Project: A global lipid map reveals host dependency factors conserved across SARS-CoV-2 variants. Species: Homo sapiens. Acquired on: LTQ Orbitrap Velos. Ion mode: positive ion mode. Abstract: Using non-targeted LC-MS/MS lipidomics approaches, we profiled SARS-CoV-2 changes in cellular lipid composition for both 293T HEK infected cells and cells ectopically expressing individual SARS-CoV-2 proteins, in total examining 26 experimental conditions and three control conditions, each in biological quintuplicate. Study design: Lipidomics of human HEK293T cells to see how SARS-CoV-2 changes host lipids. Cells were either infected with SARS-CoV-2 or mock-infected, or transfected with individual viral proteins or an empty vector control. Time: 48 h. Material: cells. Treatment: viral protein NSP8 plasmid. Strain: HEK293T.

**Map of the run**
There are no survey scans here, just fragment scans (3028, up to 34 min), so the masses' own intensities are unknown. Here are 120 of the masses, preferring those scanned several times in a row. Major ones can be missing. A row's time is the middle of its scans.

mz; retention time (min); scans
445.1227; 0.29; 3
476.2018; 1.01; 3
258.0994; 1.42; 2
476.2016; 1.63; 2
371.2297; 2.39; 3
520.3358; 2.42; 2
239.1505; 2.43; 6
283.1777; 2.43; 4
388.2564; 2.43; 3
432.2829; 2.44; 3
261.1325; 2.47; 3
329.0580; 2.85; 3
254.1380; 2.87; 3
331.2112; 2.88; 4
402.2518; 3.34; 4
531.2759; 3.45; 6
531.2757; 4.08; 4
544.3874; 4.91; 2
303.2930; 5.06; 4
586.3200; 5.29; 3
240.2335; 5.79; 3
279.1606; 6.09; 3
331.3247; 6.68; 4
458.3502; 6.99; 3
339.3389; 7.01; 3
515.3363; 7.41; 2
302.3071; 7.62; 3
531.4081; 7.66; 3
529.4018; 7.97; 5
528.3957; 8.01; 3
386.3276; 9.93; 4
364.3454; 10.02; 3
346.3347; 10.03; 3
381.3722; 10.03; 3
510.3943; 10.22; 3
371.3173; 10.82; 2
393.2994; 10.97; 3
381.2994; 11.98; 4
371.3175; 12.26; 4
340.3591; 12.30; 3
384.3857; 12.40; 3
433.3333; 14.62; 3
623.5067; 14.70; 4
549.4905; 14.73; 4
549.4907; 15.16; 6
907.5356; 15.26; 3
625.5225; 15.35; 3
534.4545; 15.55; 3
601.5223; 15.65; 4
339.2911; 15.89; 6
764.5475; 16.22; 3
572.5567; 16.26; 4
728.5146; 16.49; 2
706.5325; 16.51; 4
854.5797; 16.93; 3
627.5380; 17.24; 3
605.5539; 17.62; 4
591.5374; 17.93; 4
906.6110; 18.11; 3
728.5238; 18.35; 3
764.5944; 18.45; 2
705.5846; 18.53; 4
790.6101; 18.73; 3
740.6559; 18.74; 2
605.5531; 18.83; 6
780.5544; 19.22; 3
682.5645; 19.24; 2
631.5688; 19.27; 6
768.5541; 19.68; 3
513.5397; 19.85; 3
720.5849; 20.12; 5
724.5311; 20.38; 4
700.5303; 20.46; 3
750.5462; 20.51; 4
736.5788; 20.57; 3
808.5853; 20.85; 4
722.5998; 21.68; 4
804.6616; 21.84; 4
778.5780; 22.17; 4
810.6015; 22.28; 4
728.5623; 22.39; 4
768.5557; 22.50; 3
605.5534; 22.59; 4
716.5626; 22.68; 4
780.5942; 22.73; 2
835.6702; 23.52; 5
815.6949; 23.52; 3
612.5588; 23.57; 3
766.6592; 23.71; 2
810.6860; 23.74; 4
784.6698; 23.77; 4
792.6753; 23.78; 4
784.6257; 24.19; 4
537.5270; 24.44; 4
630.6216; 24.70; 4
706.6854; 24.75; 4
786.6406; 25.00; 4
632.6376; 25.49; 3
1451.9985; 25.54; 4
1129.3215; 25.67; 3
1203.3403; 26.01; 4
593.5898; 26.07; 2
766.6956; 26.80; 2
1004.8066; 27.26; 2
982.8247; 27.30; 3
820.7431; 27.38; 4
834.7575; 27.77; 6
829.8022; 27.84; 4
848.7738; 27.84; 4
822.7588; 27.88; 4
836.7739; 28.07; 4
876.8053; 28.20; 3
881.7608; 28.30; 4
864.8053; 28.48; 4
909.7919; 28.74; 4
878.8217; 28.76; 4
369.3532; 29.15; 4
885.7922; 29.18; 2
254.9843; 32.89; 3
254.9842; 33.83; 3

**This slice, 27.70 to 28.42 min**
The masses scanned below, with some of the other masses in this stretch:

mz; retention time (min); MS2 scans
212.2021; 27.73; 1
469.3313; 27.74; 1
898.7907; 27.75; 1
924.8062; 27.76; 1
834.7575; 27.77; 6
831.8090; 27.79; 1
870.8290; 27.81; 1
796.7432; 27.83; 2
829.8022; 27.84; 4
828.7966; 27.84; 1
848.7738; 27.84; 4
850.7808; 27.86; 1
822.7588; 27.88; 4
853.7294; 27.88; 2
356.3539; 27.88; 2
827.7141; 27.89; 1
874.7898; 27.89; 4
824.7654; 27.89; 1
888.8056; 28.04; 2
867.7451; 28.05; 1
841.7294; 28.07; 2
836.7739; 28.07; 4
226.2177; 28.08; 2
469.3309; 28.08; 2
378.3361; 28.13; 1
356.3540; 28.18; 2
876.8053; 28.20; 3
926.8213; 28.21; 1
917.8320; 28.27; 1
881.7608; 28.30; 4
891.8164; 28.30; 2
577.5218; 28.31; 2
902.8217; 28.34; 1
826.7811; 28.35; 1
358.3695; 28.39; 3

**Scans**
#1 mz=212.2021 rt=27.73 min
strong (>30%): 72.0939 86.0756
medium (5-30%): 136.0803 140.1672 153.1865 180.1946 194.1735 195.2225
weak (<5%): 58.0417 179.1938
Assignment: The ion is C13H26NO+. Some main peaks are unassigned, so the spectrum may be mixed.

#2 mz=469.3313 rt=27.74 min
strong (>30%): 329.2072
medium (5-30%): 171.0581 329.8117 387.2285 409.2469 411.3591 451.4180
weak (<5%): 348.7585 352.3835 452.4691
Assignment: Best ion formula, uncertain: C28H46NaO4+. This scan alone may not settle the call.

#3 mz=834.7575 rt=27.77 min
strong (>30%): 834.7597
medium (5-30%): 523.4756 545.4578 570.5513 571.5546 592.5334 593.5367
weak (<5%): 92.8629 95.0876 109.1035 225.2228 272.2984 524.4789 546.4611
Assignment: Best ion formula, uncertain: C52H100NO6+. This scan alone may not settle the call.

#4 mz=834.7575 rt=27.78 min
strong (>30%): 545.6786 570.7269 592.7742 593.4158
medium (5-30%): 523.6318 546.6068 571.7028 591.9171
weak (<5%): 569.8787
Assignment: Best ion formula, uncertain: C52H100NO6+. This scan alone may not settle the call.

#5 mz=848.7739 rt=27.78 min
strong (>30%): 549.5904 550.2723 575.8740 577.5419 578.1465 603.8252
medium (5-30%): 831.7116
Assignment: Best ion formula, uncertain: C53H102NO6+. Some main peaks are unassigned, so the spectrum may be mixed.

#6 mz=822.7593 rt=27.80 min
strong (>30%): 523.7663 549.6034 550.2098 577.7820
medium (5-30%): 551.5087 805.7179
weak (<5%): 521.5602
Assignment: Best ion formula, uncertain: C51H100NO6+. Some main peaks are unassigned, so the spectrum may be mixed.

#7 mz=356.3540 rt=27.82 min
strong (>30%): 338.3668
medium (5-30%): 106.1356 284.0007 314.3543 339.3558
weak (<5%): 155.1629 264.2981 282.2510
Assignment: The ion is C22H46NO2+. Some main peaks are unassigned, so the spectrum may be mixed.

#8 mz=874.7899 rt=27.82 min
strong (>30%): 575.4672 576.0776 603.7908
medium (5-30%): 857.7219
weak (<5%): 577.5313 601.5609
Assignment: Best ion formula, uncertain: C55H104NO6+. Some main peaks are unassigned, so the spectrum may be mixed.

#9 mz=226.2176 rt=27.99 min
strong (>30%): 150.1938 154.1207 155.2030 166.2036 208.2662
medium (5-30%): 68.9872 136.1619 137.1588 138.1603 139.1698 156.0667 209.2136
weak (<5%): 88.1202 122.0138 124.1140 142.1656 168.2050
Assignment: Best ion formula, uncertain: C14H28NO+. This scan alone may not settle the call. Some main peaks are unassigned, so the spectrum may be mixed.

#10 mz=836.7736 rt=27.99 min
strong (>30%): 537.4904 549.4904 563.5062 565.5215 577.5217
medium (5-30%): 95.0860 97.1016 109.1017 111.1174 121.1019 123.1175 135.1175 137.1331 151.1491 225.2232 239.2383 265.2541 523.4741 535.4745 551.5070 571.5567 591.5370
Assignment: [M+NH4]+ of TG 49:1, C52H98O6 (rule-based lipid annotation).
Peaks: m/z 95.0860 C7H11+ | m/z 97.1016 C7H13+ | m/z 109.1017 C8H13+ | m/z 111.1174 C8H15+ | m/z 121.1019 C9H13+ | m/z 123.1175 C9H15+ | m/z 135.1175 C10H15+ | m/z 137.1331 C10H17+ | m/z 151.1491 C11H19+ | m/z 225.2232 C15H29O+ | m/z 239.2383 C16H31O+ | m/z 265.2541 C18H33O+ | m/z 523.4741 C33H63O4+ | m/z 535.4745 C34H63O4+ | m/z 537.4904 C34H65O4+ | m/z 549.4904 C35H65O4+ | m/z 551.5070 C35H67O4+ | m/z 563.5062 C36H67O4+ | m/z 565.5215 C36H69O4+ | m/z 577.5217 C37H69O4+ | m/z 591.5370 C38H71O4+

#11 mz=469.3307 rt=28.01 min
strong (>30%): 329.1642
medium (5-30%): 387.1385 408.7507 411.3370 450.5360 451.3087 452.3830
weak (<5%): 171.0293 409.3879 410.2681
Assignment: Best ion formula, uncertain: C28H46NaO4+. This scan alone may not settle the call. Some main peaks are unassigned, so the spectrum may be mixed.

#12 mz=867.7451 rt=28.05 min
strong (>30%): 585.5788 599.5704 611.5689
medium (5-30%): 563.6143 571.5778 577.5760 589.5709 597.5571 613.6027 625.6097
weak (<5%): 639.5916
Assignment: The ion is C54H100NaO6+. This scan alone may not settle the call.

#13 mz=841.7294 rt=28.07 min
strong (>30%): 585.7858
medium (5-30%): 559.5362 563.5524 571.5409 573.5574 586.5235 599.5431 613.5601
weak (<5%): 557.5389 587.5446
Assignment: Comes out with scan 10, and together they fit one molecule, C52H98O6, as [M+NH4]+ there and [M+Na]+ here. So this ion is probably C52H98NaO6+.

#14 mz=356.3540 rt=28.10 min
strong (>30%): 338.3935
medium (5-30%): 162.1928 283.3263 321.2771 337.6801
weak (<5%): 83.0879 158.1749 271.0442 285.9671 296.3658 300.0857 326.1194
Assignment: The ion is C22H46NO2+. Some main peaks are unassigned, so the spectrum may be mixed.

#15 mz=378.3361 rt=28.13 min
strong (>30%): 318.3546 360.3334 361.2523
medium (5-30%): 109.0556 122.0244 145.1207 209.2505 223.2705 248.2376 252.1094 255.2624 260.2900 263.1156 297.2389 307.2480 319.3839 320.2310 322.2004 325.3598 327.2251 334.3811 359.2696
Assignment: The ion is C22H45NNaO2+. Another ion of the same compound would help confirm this. Some main peaks are unassigned, so the spectrum may be mixed.

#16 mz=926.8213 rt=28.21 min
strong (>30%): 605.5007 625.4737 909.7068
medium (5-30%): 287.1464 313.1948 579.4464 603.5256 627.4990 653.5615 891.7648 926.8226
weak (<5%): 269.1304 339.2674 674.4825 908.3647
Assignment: The ion is C59H108NO6+. This scan alone may not settle the call.

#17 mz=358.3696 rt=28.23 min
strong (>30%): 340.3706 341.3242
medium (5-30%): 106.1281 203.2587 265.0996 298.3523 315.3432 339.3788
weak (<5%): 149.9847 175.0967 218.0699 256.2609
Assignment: Best ion formula, uncertain: C22H48NO2+.

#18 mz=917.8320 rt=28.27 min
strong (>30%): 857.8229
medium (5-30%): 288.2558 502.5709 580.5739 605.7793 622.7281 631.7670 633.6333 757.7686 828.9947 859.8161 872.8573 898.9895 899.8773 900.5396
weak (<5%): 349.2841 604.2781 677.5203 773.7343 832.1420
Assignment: Best ion formula, uncertain: C57H109N2O6+. Another ion of the same compound would help confirm this. (p = 0.54).
Peaks: m/z 288.2558 C16H34NO3+ | m/z 633.6333 C41H81N2O2+ | m/z 857.8229 C56H107NO4+• | m/z 859.8161 C56H107O5+ (loss of CH2N2O)

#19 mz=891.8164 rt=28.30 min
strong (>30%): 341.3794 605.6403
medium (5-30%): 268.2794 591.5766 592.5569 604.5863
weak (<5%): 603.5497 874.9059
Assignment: Best ion formula, uncertain: C55H107N2O6+. Another ion of the same compound would help confirm this.

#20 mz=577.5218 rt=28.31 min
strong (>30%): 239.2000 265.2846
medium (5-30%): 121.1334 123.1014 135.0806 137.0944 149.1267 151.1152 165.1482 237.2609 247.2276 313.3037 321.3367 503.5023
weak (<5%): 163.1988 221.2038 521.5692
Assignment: The ion is C37H69O4+. This scan alone may not settle the call. Some main peaks are unassigned, so the spectrum may be mixed.

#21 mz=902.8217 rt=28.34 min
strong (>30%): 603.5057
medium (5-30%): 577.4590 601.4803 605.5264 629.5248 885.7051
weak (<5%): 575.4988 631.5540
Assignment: The ion is C57H108NO6+. This scan alone may not settle the call. Some main peaks are unassigned, so the spectrum may be mixed.

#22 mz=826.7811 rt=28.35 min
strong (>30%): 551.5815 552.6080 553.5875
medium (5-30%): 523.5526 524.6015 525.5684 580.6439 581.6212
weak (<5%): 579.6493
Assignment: Best ion formula, uncertain: C51H102NO6+. The selected precursor is its M+2 isotope peak.

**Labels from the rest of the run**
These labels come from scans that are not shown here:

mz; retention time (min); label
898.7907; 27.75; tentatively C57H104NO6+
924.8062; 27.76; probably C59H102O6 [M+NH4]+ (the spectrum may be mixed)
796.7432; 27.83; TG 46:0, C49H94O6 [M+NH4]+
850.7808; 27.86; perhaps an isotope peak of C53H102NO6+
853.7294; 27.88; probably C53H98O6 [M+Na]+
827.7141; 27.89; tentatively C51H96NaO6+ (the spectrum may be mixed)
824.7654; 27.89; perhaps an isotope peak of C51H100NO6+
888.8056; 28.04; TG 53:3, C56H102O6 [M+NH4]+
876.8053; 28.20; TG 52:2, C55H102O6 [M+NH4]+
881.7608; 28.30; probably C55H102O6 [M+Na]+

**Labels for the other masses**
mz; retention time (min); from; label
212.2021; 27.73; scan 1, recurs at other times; probably C13H26NO+ (the spectrum may be mixed) (perhaps background, or a peak's tail)
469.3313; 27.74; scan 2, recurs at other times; tentatively C28H46NaO4+ (perhaps background, or a peak's tail)
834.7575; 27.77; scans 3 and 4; tentatively C52H100NO6+
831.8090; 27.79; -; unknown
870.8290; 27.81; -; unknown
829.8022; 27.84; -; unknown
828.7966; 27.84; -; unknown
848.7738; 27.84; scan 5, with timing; probably [M+NH4]+ of the molecule that gives 853.7294 (C53H98O6)
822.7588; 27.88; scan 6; tentatively C51H100NO6+ (the spectrum may be mixed)
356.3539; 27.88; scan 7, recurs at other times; probably C22H46NO2+ (the spectrum may be mixed) (perhaps background, or a peak's tail)
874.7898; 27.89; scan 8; tentatively C55H104NO6+ (the spectrum may be mixed)
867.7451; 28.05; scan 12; probably C54H100NaO6+
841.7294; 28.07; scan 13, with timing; probably [M+Na]+ of the molecule that gives 836.7739 (TG 49:1)
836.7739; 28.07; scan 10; TG 49:1, C52H98O6 [M+NH4]+
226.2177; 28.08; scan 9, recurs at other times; tentatively C14H28NO+ (the spectrum may be mixed) (perhaps background, or a peak's tail)
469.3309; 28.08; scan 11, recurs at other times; tentatively C28H46NaO4+ (the spectrum may be mixed) (perhaps background, or a peak's tail)
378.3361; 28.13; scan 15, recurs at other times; probably C22H45NNaO2+ (the spectrum may be mixed) (perhaps background, or a peak's tail)
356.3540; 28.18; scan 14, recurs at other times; probably C22H46NO2+ (the spectrum may be mixed) (perhaps background, or a peak's tail)
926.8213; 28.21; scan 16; probably C59H108NO6+
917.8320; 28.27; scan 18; tentatively C57H109N2O6+
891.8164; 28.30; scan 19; tentatively C55H107N2O6+
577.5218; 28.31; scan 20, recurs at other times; probably C37H69O4+ (the spectrum may be mixed) (perhaps background, or a peak's tail)
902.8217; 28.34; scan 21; probably C57H108NO6+ (the spectrum may be mixed)
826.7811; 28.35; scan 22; perhaps an isotope peak of C51H102NO6+
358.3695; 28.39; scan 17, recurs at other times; tentatively C22H48NO2+ (perhaps background, or a peak's tail)

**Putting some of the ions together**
- At 27.88 min, 2 masses probably come from one molecule, C53H98O6: 853.7294 [M+Na]+ and 848.7738 [M+NH4]+.
- At 28.07 min, 2 masses probably come from one molecule, TG 49:1 (C52H98O6): 836.7739 [M+NH4]+ and 841.7294 [M+Na]+.